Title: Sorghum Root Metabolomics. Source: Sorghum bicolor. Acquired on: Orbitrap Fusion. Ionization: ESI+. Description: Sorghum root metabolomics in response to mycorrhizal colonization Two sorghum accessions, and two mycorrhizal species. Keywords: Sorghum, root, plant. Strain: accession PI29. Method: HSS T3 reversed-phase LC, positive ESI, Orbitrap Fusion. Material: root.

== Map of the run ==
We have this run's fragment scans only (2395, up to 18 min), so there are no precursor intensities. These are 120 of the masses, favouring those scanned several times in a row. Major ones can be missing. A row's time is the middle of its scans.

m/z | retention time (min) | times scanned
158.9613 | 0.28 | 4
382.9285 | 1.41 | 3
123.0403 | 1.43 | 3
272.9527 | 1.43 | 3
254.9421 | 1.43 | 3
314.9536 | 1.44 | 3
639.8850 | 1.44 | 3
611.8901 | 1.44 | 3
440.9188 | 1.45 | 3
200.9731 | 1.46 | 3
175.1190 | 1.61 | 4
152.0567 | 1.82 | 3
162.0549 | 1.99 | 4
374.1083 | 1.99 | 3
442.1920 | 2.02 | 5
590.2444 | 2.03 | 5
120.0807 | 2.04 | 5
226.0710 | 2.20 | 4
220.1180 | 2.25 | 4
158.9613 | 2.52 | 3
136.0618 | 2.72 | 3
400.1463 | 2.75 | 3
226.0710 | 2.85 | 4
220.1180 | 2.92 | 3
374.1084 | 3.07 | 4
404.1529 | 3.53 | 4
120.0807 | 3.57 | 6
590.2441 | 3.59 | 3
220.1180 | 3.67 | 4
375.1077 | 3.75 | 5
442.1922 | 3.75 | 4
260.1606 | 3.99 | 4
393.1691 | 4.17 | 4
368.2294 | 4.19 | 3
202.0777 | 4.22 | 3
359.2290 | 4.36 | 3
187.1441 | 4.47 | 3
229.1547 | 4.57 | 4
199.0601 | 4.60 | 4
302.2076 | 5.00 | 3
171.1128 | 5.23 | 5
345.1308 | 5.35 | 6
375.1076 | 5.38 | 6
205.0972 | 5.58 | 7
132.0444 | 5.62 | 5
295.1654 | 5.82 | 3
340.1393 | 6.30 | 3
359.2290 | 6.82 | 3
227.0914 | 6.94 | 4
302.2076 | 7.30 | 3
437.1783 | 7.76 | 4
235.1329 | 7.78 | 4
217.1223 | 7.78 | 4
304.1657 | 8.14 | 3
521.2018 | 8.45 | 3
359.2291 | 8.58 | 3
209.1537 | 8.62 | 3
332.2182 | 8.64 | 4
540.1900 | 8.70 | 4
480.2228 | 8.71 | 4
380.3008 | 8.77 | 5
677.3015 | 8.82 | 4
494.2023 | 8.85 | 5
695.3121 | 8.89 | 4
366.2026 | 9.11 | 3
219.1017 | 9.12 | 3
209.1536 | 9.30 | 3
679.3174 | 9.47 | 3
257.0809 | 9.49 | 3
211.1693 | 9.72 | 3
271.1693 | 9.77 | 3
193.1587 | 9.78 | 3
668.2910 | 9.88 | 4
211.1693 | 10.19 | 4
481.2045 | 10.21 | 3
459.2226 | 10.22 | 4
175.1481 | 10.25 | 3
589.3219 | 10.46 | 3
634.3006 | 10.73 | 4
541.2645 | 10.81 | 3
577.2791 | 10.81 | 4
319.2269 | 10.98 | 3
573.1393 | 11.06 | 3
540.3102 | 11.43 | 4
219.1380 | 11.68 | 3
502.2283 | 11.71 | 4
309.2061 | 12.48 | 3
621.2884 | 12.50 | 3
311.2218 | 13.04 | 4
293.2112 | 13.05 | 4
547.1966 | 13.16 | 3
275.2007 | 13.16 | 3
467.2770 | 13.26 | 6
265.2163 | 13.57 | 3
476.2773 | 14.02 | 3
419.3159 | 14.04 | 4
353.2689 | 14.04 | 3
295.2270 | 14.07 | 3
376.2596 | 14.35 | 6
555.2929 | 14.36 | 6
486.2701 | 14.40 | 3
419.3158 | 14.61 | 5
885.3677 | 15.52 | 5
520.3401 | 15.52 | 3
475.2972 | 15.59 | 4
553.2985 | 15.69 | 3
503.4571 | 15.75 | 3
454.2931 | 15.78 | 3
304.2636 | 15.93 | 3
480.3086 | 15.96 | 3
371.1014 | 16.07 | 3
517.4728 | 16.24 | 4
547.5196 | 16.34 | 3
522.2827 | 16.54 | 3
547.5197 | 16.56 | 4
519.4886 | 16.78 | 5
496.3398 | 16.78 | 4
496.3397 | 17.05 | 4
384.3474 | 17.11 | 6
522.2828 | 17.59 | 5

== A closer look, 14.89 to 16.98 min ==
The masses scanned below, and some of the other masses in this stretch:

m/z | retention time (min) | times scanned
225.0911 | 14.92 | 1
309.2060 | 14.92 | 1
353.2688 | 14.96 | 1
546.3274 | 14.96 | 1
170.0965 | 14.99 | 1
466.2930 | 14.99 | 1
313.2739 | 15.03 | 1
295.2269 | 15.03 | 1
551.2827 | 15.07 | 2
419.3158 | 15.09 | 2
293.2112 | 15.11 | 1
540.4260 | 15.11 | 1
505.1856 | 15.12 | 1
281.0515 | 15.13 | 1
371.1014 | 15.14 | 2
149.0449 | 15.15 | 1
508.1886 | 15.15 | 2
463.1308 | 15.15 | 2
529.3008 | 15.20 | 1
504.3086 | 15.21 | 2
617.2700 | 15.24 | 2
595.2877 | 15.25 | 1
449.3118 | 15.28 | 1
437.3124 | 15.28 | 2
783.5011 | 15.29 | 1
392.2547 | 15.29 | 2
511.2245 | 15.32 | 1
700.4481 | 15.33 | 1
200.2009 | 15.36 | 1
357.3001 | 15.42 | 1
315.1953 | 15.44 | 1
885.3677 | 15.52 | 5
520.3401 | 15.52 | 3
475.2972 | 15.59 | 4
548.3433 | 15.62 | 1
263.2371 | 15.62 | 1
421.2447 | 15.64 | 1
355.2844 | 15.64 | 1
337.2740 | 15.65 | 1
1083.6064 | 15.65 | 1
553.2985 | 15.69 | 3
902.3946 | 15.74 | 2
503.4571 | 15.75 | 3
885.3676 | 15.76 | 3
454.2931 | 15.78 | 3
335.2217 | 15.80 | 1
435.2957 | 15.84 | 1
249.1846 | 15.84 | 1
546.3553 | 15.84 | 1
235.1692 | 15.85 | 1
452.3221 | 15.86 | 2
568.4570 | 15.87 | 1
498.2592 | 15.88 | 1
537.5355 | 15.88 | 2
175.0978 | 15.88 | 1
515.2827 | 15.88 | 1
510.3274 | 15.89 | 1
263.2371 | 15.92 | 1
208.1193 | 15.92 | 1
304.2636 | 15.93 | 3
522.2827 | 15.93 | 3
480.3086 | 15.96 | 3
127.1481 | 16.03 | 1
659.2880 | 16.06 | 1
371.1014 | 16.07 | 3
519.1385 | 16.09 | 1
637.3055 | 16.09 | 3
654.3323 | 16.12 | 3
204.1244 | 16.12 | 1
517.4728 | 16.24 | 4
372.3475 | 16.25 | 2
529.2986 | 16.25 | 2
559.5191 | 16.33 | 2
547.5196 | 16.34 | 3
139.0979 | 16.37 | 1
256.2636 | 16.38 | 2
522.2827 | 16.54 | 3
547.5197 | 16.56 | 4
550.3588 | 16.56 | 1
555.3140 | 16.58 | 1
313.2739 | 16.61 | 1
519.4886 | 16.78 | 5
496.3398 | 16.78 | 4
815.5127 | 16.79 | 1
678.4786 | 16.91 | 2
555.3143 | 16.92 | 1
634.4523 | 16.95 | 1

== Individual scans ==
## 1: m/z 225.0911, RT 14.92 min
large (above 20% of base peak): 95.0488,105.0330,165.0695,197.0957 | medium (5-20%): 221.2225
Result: Ion formula C15H13O2+; adduct and structure open. (p = 1.00).
Peak assignments:
95.0488 C6H7O+
105.0330 C7H5O+
165.0695 C13H9+
197.0957 C14H13O+
Possible structures for C15H14O3 [M+H-H2O]+ (probability):
methyl 2-hydroxy-2,2-diphenylacetate, COC(=O)C(O)(c1ccccc1)c1ccccc1, p=12%
2-hydroxy-2-methoxy-1,2-diphenylethanone, COC(O)(C(=O)c1ccccc1)c1ccccc1 (in silico), p=6%
other, p=82%

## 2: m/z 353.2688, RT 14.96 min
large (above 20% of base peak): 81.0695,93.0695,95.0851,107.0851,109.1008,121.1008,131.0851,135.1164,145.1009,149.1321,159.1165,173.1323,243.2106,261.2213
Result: Ion formula C21H37O4+; adduct and structure open. (p = 1.00). Likely class: Fatty Acyls. May be an in-source fragment.
Peak assignments:
81.0695 C6H9+
93.0695 C7H9+
95.0851 C7H11+
107.0851 C8H11+
109.1008 C8H13+
121.1008 C9H13+
131.0851 C10H11+
135.1164 C10H15+
145.1009 C11H13+
149.1321 C11H17+
159.1165 C12H15+
173.1323 C13H17+
243.2106 C18H27+
261.2213 C18H29O+

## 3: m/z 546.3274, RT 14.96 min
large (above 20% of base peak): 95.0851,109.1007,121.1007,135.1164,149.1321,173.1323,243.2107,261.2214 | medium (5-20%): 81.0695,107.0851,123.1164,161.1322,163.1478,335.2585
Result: Likely formula C27H44O10 ([M+NH4]+, ion C27H48NO10+). (p = 0.96). Likely class: Fatty Acyls.
Peak assignments:
81.0695 C6H9+
95.0851 C7H11+
107.0851 C8H11+
109.1007 C8H13+
121.1007 C9H13+
123.1164 C9H15+
135.1164 C10H15+
149.1321 C11H17+
161.1322 C12H17+
163.1478 C12H19+
173.1323 C13H17+
243.2107 C18H27+
261.2214 C18H29O+

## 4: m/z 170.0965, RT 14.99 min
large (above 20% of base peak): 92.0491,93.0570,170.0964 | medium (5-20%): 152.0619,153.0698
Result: Neutral formula C12H11N ([M+H]+); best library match Diphenylamine, SMILES c1ccc(Nc2ccccc2)cc1. (Benzenoids / Benzene and substituted derivatives).
Peak assignments:
92.0491 C6H6N+ (piece *Nc1ccccc1)
93.0570 C6H7N+•
153.0698 C12H9+
170.0964 C12H12N+ (precursor)

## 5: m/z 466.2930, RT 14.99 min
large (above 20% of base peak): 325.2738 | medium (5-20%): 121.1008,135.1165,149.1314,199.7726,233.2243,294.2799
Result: Lipid: LPE 17:1 (C22H44NO7P, [M+H]+). The chain is known only by its carbons and double bonds.
Peak assignments:
121.1008 C9H13+
135.1165 C10H15+
149.1314 C11H17+

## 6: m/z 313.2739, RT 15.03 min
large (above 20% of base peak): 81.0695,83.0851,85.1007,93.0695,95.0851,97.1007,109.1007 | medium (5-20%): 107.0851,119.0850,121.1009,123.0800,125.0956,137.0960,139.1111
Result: A weak lead: MG 16:0, C19H38O4, [M+H-H2O]+. (p = 0.52).
Peak assignments:
81.0695 C6H9+
83.0851 C6H11+
85.1007 C6H13+
93.0695 C7H9+
95.0851 C7H11+
97.1007 C7H13+
107.0851 C8H11+
109.1007 C8H13+
119.0850 C9H11+
121.1009 C9H13+
123.0800 C8H11O+
125.0956 C8H13O+
137.0960 C9H13O+
139.1111 C9H15O+

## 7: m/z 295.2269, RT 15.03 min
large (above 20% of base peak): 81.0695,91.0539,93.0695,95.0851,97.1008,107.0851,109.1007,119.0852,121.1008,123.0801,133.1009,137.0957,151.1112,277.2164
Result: Likely formula C18H30O3 ([M+H]+, ion C18H31O3+). (p = 0.99).
Peak assignments:
81.0695 C6H9+
91.0539 C7H7+
93.0695 C7H9+
95.0851 C7H11+
97.1008 C7H13+
107.0851 C8H11+
109.1007 C8H13+
119.0852 C9H11+
121.1008 C9H13+
123.0801 C8H11O+
133.1009 C10H13+
137.0957 C9H13O+
151.1112 C10H15O+

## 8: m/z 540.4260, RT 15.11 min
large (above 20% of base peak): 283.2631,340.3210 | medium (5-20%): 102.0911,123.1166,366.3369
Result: Ion formula C31H58NO6+; adduct and structure open. (p = 0.96). Likely class: Fatty Acyls.
Peak assignments:
102.0911 C5H12NO+
123.1166 C9H15+
283.2631 C18H35O2+
340.3210 C21H42NO2+

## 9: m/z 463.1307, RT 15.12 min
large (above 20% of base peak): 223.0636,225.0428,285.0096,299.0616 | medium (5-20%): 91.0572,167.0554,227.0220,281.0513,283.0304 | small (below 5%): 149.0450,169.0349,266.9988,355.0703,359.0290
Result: Likely siloxane background ion. (p = 0.92)

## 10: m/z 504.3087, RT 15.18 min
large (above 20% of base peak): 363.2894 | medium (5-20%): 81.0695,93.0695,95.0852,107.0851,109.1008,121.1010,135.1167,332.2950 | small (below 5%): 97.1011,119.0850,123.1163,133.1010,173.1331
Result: Lipid: LPE 20:3 (C25H46NO7P, [M+H]+). Double-bond position and branching are not determined.
Peak assignments:
81.0695 C6H9+
93.0695 C7H9+
95.0852 C7H11+
97.1011 C7H13+
107.0851 C8H11+
109.1008 C8H13+
119.0850 C9H11+
121.1010 C9H13+
123.1163 C9H15+
133.1010 C10H13+
135.1167 C10H15+

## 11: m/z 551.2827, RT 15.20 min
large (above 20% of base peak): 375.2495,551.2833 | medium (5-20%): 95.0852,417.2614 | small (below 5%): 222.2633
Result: Ion formula C27H44NaO10+; adduct and structure open. (p = 0.97).
Peak assignments:
95.0852 C7H11+
375.2495 C21H36NaO4+
417.2614 C25H37O5+
551.2833 C27H44NaO10+ (precursor)

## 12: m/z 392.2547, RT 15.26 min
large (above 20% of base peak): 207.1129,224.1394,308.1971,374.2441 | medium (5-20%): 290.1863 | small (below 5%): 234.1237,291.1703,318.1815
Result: Likely formula C21H33N3O4 ([M+H]+, ion C21H34N3O4+). (p = 0.96). Likely class: Benzene and substituted derivatives.
Peak assignments:
207.1129 C11H15N2O2+
224.1394 C11H18N3O2+
290.1863 C16H24N3O2+
308.1971 C18H28O4+•
Possible structures for C21H33N3O4 [M+H]+ (probability):
CC(C)(C)C(=O)Nc1cc(NC(=O)C(C)(C)C)c(O)c(NC(=O)C(C)(C)C)c1 (in silico), p=4%
CC(C)CC(=O)Nc1cc(NC(=O)CC(C)C)c(O)c(NC(=O)CC(C)C)c1 (in silico), p=4%
CCCCC(=O)Nc1cc(NC(=O)CCCC)c(O)c(NC(=O)CCCC)c1 (in silico), p=3%
other, p=89%

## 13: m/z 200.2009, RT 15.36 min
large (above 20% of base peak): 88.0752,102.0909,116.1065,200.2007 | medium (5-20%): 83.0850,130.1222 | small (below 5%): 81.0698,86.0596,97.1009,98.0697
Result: Likely formula C12H25NO ([M+H]+, ion C12H26NO+). (p = 0.98).
Peak assignments:
81.0698 C6H9+
83.0850 C6H11+
86.0596 C4H8NO+
88.0752 C4H10NO+
102.0909 C5H12NO+
116.1065 C6H14NO+
130.1222 C7H16NO+
200.2007 C12H26NO+ (precursor)
Possible structures for C12H25NO [M+H]+ (probability):
Dodecanamide, CCCCCCCCCCCC(N)=O, p=44%
N,N-Dimethyldecanamide, CCCCCCCCCC(=O)N(C)C, p=5%
other, p=51%

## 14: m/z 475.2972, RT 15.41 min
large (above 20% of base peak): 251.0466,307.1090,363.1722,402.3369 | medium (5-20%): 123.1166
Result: Likely formula C28H43O4P ([M+H]+, ion C28H44O4P+). (p = 0.98). Likely class: Organic phosphoric acids and derivatives.
Peak assignments:
123.1166 C9H15+
251.0466 C12H12O4P+
307.1090 C16H20O4P+
Possible structures for C28H43O4P [M+H]+ (probability):
bis(2,4-ditert-butylphenyl) hydrogen phosphate, CC(C)(C)c1ccc(OP(=O)(O)Oc2ccc(C(C)(C)C)cc2C(C)(C)C)c(C(C)(C)C)c1, p=38%
bis(4-tert-butylphenyl) 2-ethylhexyl phosphate, CCCCC(CC)COP(=O)(Oc1ccc(C(C)(C)C)cc1)Oc1ccc(C(C)(C)C)cc1, p=10%
CC(C)(C)CC(C)(C)c1ccc(OP(=O)(O)Oc2ccc(C(C)(C)CC(C)(C)C)cc2)cc1, p=5%
other, p=47%

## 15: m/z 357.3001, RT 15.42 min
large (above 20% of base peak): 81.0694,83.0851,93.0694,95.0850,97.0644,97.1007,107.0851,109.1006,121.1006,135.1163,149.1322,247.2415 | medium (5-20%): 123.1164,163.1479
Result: [M+H]+ of MG 18:1, C21H40O4. (p = 0.95).
Peak assignments:
81.0694 C6H9+
83.0851 C6H11+
93.0694 C7H9+
95.0850 C7H11+
97.0644 C6H9O+
97.1007 C7H13+
107.0851 C8H11+
109.1006 C8H13+
121.1006 C9H13+
123.1164 C9H15+
135.1163 C10H15+
149.1322 C11H17+
163.1479 C12H19+
247.2415 C18H31+

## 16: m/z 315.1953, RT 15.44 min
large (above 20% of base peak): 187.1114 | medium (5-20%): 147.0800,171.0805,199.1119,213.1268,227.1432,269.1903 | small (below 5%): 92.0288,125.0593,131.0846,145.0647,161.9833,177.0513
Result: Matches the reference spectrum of 1,4a-dimethyl-9-oxo-7-propan-2-yl-3,4,10,10a-tetrahydro-2H-phenanthrene-1-carboxylic acid. Formula C20H26O3, ion [M+H]+, structure CC(C)c1ccc2c(c1)C(=O)CC1C(C)(C(=O)O)CCCC21C. Class: Prenol lipids.
Peak assignments:
131.0846 C10H11+
145.0647 C10H9O+
147.0800 C10H11O+
171.0805 C12H11O+
187.1114 C13H15O+
199.1119 C14H15O+
213.1268 C15H17O+
227.1432 C16H19O+

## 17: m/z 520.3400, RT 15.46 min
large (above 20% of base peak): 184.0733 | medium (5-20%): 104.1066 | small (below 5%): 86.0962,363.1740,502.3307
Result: LPC 18:2, C26H50NO7P, [M+H]+; lysophosphatidylcholine by its class-specific fragments. The chain is known only by its carbons and double bonds.
Peak assignments:
86.0962 C5H12N+
104.1066 C5H14NO+
184.0733 C5H15NO4P+

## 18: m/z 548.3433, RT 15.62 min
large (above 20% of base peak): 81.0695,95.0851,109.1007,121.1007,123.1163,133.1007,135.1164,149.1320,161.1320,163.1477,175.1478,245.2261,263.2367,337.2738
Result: Likely formula C27H46O10 ([M+NH4]+, ion C27H50NO10+). (p = 0.93). Likely class: Fatty Acyls.
Peak assignments:
81.0695 C6H9+
95.0851 C7H11+
109.1007 C8H13+
121.1007 C9H13+
123.1163 C9H15+
133.1007 C10H13+
135.1164 C10H15+
149.1320 C11H17+
161.1320 C12H17+
163.1477 C12H19+
175.1478 C13H19+
245.2261 C18H29+
263.2367 C18H31O+

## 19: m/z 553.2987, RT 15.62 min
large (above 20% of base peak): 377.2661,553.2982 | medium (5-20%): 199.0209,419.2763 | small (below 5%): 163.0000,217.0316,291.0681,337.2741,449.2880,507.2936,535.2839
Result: Comes out with scan 18, and together they fit one molecule, C27H46O10, as [M+NH4]+ there and [M+Na]+ here. So this ion is probably C27H46NaO10+.
Peak assignments:
163.0000 C6H4NaO4+
199.0209 C6H8NaO6+
217.0316 C6H10NaO7+
291.0681 C9H16NaO9+
377.2661 C21H38NaO4+
419.2763 C23H40NaO5+
553.2982 C27H46NaO10+ (precursor)
Possible structures for C27H46O10 [M+Na]+ (probability):
CCCCCC=CCC=CCCCCCCCC(=O)OCC(O)COC1OC(C(=O)O)C(O)C(O)C1O, p=20%
other, p=80%

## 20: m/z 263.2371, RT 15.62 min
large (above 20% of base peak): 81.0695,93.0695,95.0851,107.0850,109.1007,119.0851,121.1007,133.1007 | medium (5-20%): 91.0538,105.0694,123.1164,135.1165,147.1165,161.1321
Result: Ion formula C18H31O+; adduct and structure open. (p = 1.00). Likely class: Fatty Acyls.
Peak assignments:
81.0695 C6H9+
91.0538 C7H7+
93.0695 C7H9+
95.0851 C7H11+
105.0694 C8H9+
107.0850 C8H11+
109.1007 C8H13+
119.0851 C9H11+
121.1007 C9H13+
123.1164 C9H15+
133.1007 C10H13+
135.1165 C10H15+
147.1165 C11H15+
161.1321 C12H17+

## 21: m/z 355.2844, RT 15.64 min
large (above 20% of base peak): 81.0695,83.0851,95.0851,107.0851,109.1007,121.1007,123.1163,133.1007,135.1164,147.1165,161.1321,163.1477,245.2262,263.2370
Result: Ion formula C21H39O4+; adduct and structure open. (p = 1.00).
Peak assignments:
81.0695 C6H9+
83.0851 C6H11+
95.0851 C7H11+
107.0851 C8H11+
109.1007 C8H13+
121.1007 C9H13+
123.1163 C9H15+
133.1007 C10H13+
135.1164 C10H15+
147.1165 C11H15+
161.1321 C12H17+
163.1477 C12H19+
245.2262 C18H29+
263.2370 C18H31O+

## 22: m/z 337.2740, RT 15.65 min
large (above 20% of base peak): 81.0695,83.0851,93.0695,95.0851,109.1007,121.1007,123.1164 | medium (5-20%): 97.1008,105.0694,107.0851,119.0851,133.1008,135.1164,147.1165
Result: Ion formula C21H37O3+; adduct and structure open. (p = 1.00).
Peak assignments:
81.0695 C6H9+
83.0851 C6H11+
93.0695 C7H9+
95.0851 C7H11+
97.1008 C7H13+
105.0694 C8H9+
107.0851 C8H11+
109.1007 C8H13+
119.0851 C9H11+
121.1007 C9H13+
123.1164 C9H15+
133.1008 C10H13+
135.1164 C10H15+
147.1165 C11H15+

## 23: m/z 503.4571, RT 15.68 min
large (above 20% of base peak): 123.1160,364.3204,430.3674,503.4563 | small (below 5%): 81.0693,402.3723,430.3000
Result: Best formula C32H58N2O2 as [M+H]+; not identified further.
Peak assignments:
123.1160 C9H15+
364.3204 C23H42NO2+
430.3674 C28H48NO2+
503.4563 C32H59N2O2+ (precursor)

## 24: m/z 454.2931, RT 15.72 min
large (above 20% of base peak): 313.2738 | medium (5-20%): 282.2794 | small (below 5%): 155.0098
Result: lysophosphatidylethanolamine; LPE 16:0; C21H44NO7P; [M+H]+. Branching and the place of the chain on the backbone are not determined.
Peak assignments:
155.0098 C3H8O5P+
313.2738 C19H37O3+

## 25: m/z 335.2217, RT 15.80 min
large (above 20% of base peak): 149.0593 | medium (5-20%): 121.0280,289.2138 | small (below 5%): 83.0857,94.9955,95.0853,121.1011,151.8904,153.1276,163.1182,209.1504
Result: Ion formula C20H31O4+; adduct and structure open. (p = 0.98).
Peak assignments:
83.0857 C6H11+
121.0280 C7H5O2+
121.1011 C9H13+
149.0593 C9H9O2+
153.1276 C10H17O+

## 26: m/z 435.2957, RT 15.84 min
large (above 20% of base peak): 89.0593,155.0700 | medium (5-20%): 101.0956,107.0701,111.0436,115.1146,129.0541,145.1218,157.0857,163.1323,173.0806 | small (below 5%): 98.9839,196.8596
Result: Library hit: Bis[2-(2-butoxyethoxy)ethyl] hexandioate; C22H42O8; [M+H]+; CCCCOCCOCCOC(=O)CCCCC(=O)OCCOCCOCCCC.
Peak assignments:
89.0593 C4H9O2+
101.0956 C6H13O+ (piece *CCOCCCC)
107.0701 C4H11O3+
111.0436 C6H7O2+
129.0541 C6H9O3+
145.1218 C8H17O2+ (piece *CCOCCOCCCC)
155.0700 C8H11O3+
157.0857 C8H13O3+
163.1323 C8H19O3+ (piece *OCCOCCOCCCC)
173.0806 C8H13O4+

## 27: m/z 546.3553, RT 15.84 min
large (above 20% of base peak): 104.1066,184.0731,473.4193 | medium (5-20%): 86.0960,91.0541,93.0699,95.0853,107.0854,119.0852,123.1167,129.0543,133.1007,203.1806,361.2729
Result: Fragments are those of a lysophosphatidylcholine. Mass fits LPC 20:3, C28H52NO7P, as [M+H]+. Double-bond position and branching are not determined.
Peak assignments:
86.0960 C5H12N+
91.0541 C7H7+
93.0699 C7H9+
95.0853 C7H11+
104.1066 C5H14NO+
107.0854 C8H11+
119.0852 C9H11+
123.1167 C9H15+
129.0543 C6H9O3+
133.1007 C10H13+
184.0731 C5H15NO4P+
361.2729 C23H37O3+

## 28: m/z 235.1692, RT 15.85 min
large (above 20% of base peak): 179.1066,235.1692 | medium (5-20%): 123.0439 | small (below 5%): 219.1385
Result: 3,5-Ditert-butyl-4-hydroxybenzaldehyde, CC(C)(C)c1cc(C=O)cc(C(C)(C)C)c1O; C15H22O2, [M+H]+. No standard was run. (p = 0.90).
Peak assignments:
123.0439 C7H7O2+
179.1066 C11H15O2+ (piece *c1cc(C=O)cc(C(C)(C)C)c1O)
235.1692 C15H23O2+ (precursor)
Possible structures for C15H22O2 [M+H]+ (probability):
3,5-Ditert-butyl-4-hydroxybenzaldehyde, CC(C)(C)c1cc(C=O)cc(C(C)(C)C)c1O, p=90%
3,5-Di-tert-butylsalicylaldehyde, CC(C)(C)c1cc(C=O)c(O)c(C(C)(C)C)c1, p=5%
other, p=5%

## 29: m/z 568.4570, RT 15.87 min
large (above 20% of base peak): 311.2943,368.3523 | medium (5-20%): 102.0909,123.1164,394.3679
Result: Ion formula C33H62NO6+; adduct and structure open. (p = 0.99). Likely class: Fatty Acyls.
Peak assignments:
102.0909 C5H12NO+
123.1164 C9H15+
311.2943 C20H39O2+
368.3523 C23H46NO2+
394.3679 C25H48NO2+

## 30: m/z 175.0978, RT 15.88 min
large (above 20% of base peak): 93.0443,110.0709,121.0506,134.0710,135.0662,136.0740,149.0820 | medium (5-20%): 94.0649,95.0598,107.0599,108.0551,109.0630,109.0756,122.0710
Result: Ion formula C9H11N4+; adduct and structure open. (p = 0.98).
Peak assignments:
93.0443 C5H5N2+
94.0649 C6H8N+
95.0598 C5H7N2+
107.0599 C6H7N2+
108.0551 C5H6N3+
109.0630 C5H7N3+•
109.0756 C6H9N2+
110.0709 C5H8N3+
121.0506 C5H5N4+
122.0710 C6H8N3+
134.0710 C7H8N3+
135.0662 C6H7N4+
136.0740 C6H8N4+•
149.0820 C7H9N4+

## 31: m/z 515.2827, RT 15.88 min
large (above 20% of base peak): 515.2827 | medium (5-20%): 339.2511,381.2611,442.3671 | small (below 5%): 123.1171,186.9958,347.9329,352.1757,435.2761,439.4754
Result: Likely formula C24H44O10 ([M+Na]+, ion C24H44NaO10+). This ion alone may not settle the call. (p = 0.92).
Peak assignments:
123.1171 C9H15+
339.2511 C20H35O4+
381.2611 C20H38NaO5+
515.2827 C24H44NaO10+ (precursor)

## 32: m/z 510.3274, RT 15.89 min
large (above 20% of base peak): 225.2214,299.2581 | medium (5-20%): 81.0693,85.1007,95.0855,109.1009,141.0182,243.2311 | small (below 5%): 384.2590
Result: Comes out with scan 31, and together they fit one molecule, C24H44O10, as [M+Na]+ there and [M+NH4]+ here. That would make the ion C24H48NO10+.
Peak assignments:
81.0693 C6H9+
85.1007 C6H13+
95.0855 C7H11+
109.1009 C8H13+
141.0182 C6H5O4+
225.2214 C15H29O+
243.2311 C15H31O2+
299.2581 C18H35O3+
384.2590 C17H38NO8+
Possible structures for C24H44O10 [M+NH4]+ (probability):
CCCCCCCCCCCCCCC(=O)OCC(O)COC1OC(C(=O)O)C(O)C(O)C1O (in silico), p=13%
CCCCCCCCCCCCCCC(=O)OCC(CO)OC1OC(C(=O)O)C(O)C(O)C1O (in silico), p=4%
other, p=83%

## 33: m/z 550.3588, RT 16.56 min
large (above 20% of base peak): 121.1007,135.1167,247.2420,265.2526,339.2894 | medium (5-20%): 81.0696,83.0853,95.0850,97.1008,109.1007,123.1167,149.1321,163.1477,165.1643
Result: Likely formula C27H48O10 ([M+NH4]+, ion C27H52NO10+). (p = 0.98).
Peak assignments:
81.0696 C6H9+
83.0853 C6H11+
95.0850 C7H11+
97.1008 C7H13+
109.1007 C8H13+
121.1007 C9H13+
123.1167 C9H15+
135.1167 C10H15+
149.1321 C11H17+
163.1477 C12H19+
247.2420 C18H31+
265.2526 C18H33O+
Possible structures for C27H48O10 [M+NH4]+ (probability):
CCCCCCCCC=CCCCCCCCC(=O)OCC(O)COC1OC(C(=O)O)C(O)C(O)C1O (in silico), p=6%
CCCCCCCCC=CCCCCCCCC(=O)OCC(CO)OC1OC(C(=O)O)C(O)C(O)C1O (in silico), p=6%
other, p=88%

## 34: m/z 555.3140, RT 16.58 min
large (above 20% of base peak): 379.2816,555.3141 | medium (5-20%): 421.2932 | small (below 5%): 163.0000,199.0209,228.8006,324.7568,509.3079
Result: Elutes with scan 33, and the two masses fit one molecule, C27H48O10, as [M+NH4]+ there and [M+Na]+ here. The ion is then C27H48NaO10+.
Peak assignments:
163.0000 C6H4NaO4+
199.0209 C6H8NaO6+
379.2816 C21H40NaO4+
421.2932 C25H41O5+
509.3079 C26H46NaO8+
555.3141 C27H48NaO10+ (precursor)

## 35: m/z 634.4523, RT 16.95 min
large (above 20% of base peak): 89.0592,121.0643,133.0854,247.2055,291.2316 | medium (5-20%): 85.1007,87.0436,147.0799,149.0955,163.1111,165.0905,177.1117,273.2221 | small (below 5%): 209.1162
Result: Tentative: Nonoxynol-9 (C33H60O10, [M+NH4]+), CCCCCCCCCc1ccc(OCCOCCOCCOCCOCCOCCOCCOCCOCCO)cc1, or a close isomer. Belongs to Benzenoids / Phenol ethers.
Peak assignments:
85.1007 C6H13+
87.0436 C4H7O2+
89.0592 C4H9O2+
121.0643 C8H9O+
133.0854 C6H13O3+
147.0799 C10H11O+
149.0955 C10H13O+
163.1111 C11H15O+
165.0905 C10H13O2+
177.1117 C8H17O4+
209.1162 C12H17O3+
247.2055 C17H27O+
291.2316 C19H31O2+

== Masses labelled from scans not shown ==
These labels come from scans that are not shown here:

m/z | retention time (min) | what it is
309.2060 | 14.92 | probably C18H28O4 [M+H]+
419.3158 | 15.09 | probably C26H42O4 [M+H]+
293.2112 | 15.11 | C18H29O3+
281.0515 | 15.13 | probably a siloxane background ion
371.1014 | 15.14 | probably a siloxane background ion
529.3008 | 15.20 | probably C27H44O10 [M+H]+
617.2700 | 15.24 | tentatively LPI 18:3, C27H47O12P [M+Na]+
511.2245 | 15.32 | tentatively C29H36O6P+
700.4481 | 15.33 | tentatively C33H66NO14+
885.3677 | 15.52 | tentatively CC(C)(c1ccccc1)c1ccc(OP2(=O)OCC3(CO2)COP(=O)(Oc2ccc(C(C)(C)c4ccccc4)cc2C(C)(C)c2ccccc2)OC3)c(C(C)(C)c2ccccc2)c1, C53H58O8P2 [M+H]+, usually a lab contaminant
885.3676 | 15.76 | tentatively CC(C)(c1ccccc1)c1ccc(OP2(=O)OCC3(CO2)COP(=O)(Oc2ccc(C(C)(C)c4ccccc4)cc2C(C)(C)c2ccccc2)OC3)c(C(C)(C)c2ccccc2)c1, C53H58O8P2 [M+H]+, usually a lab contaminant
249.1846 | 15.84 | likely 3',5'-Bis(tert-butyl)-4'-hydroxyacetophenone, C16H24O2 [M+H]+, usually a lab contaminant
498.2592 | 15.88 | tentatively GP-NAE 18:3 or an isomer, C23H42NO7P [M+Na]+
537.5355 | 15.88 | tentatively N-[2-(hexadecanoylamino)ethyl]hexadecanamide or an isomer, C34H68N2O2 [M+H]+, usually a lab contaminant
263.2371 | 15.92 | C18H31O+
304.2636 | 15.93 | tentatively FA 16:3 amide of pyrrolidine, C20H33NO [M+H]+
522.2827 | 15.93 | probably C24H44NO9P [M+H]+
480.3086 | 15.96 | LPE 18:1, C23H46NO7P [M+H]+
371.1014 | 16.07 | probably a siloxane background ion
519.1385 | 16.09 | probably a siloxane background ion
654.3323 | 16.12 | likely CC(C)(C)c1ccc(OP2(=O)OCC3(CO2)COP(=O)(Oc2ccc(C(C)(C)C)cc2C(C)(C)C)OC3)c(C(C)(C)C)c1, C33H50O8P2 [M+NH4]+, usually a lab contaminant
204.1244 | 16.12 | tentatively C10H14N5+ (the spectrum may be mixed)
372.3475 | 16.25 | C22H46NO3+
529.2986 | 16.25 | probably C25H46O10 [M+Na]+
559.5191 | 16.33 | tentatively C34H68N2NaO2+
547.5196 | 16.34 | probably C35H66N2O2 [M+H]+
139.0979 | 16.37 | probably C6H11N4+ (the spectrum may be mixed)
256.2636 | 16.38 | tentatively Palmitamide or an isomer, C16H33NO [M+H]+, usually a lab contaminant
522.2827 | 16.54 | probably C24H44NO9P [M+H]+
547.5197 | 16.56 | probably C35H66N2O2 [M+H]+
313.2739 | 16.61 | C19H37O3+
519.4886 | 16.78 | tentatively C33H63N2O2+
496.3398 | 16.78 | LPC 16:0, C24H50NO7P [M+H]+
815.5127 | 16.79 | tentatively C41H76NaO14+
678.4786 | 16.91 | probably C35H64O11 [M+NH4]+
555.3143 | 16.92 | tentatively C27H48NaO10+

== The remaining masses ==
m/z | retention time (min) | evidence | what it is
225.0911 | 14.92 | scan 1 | C15H13O2+
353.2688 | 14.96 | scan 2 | C21H37O4+
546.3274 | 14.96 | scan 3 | probably C27H44O10 [M+NH4]+
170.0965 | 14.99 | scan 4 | putatively Diphenylamine, C12H11N [M+H]+
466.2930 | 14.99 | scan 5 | LPE 17:1, C22H44NO7P [M+H]+
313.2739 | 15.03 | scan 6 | tentatively MG 16:0, C19H38O4 [M+H-H2O]+
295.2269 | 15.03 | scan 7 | probably C18H30O3 [M+H]+
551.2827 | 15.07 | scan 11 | C27H44NaO10+
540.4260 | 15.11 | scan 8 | C31H58NO6+
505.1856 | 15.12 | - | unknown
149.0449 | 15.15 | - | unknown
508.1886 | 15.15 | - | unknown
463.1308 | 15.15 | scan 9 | probably a siloxane background ion
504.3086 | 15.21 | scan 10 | LPE 20:3, C25H46NO7P [M+H]+
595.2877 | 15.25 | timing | probably [M+H]+ of the molecule that gives 617.2700 (tentatively LPI 18:3)
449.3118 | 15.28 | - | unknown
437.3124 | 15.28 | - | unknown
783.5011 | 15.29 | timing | probably [2M+H]+ of the molecule that gives 392.2547 (C21H33N3O4)
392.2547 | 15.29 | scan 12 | probably C21H33N3O4 [M+H]+
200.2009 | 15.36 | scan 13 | probably C12H25NO [M+H]+
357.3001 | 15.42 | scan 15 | MG 18:1, C21H40O4 [M+H]+
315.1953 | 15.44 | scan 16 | putatively 1,4a-dimethyl-9-oxo-7-propan-2-yl-3,4,10,10a-tetrahydro-2H-phenanthrene-1-carboxylic acid, C20H26O3 [M+H]+
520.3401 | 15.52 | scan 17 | LPC 18:2, C26H50NO7P [M+H]+
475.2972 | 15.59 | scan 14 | probably C28H43O4P [M+H]+
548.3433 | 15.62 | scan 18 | probably C27H46O10 [M+NH4]+
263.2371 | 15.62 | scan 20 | C18H31O+
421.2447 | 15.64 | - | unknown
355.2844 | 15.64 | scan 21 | C21H39O4+
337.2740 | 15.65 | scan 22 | C21H37O3+
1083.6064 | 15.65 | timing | probably [2M+Na]+ of the molecule that gives 548.3433 (C27H46O10)
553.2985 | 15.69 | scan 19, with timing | probably [M+Na]+ of the molecule that gives 548.3433 (C27H46O10)
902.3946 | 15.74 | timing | probably [M+NH4]+ of the molecule that gives 885.3676 (C53H58O8P2), usually a lab contaminant
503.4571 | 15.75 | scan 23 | probably C32H58N2O2 [M+H]+
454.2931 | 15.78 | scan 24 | LPE 16:0, C21H44NO7P [M+H]+
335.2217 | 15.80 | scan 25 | C20H31O4+
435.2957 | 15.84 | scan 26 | putatively Bis[2-(2-butoxyethoxy)ethyl] hexandioate, C22H42O8 [M+H]+, usually a lab contaminant
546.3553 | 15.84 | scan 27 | LPC 20:3, C28H52NO7P [M+H]+
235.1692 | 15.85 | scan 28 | 3,5-Ditert-butyl-4-hydroxybenzaldehyde, C15H22O2 [M+H]+, usually a lab contaminant
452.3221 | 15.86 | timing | probably [M+NH4]+ of the molecule that gives 435.2957 (putatively Bis[2-(2-butoxyethoxy)ethyl] hexandioate), usually a lab contaminant
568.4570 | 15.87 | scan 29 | C33H62NO6+
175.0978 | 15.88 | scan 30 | C9H11N4+
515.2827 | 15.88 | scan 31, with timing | probably [M+Na]+ of the molecule that gives 510.3274 (C24H44O10)
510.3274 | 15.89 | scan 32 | probably C24H44O10 [M+NH4]+
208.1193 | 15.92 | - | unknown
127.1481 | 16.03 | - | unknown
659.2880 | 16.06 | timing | probably [M+Na]+ of the molecule that gives 654.3323 (C33H50O8P2), usually a lab contaminant
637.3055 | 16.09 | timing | probably [M+H]+ of the molecule that gives 654.3323 (C33H50O8P2), usually a lab contaminant
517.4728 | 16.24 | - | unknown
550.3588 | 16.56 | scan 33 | probably C27H48O10 [M+NH4]+
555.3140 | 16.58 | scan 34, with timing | probably [M+Na]+ of the molecule that gives 550.3588 (C27H48O10)
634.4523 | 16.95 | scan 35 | tentatively Nonoxynol-9 or an isomer, C33H60O10 [M+NH4]+, usually a lab contaminant

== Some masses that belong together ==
- At 15.24 min, 2 masses probably come from one molecule, tentatively LPI 18:3 (C27H47O12P): 617.2700 [M+Na]+ and 595.2877 [M+H]+.
- At 15.29 min, 2 masses probably come from one molecule, C21H33N3O4: 392.2547 [M+H]+ and 783.5011 [2M+H]+.
- At 15.62 min, 3 masses probably come from one molecule, C27H46O10: 548.3433 [M+NH4]+, 553.2985 [M+Na]+ and 1083.6064 [2M+Na]+.
- At 15.76 min, 2 masses probably come from one molecule, tentatively CC(C)(c1ccccc1)c1ccc(OP2(=O)OCC3(CO2)COP(=O)(Oc2ccc(C(C)(C)c4ccccc4)cc2C(C)(C)c2ccccc2)OC3)c(C(C)(C)c2ccccc2)c1 (C53H58O8P2), usually a lab contaminant: 885.3676 [M+H]+ and 902.3946 [M+NH4]+.
- At 15.84 min, 2 masses probably come from one molecule, putatively Bis[2-(2-butoxyethoxy)ethyl] hexandioate (C22H42O8), usually a lab contaminant: 435.2957 [M+H]+ and 452.3221 [M+NH4]+.
- At 15.89 min, 2 masses probably come from one molecule, C24H44O10: 510.3274 [M+NH4]+ and 515.2827 [M+Na]+.
- At 16.12 min, 3 masses probably come from one molecule, likely CC(C)(C)c1ccc(OP2(=O)OCC3(CO2)COP(=O)(Oc2ccc(C(C)(C)C)cc2C(C)(C)C)OC3)c(C(C)(C)C)c1 (C33H50O8P2), usually a lab contaminant: 654.3323 [M+NH4]+, 637.3055 [M+H]+ and 659.2880 [M+Na]+.
- At 16.56 min, 2 masses probably come from one molecule, C27H48O10: 550.3588 [M+NH4]+ and 555.3140 [M+Na]+.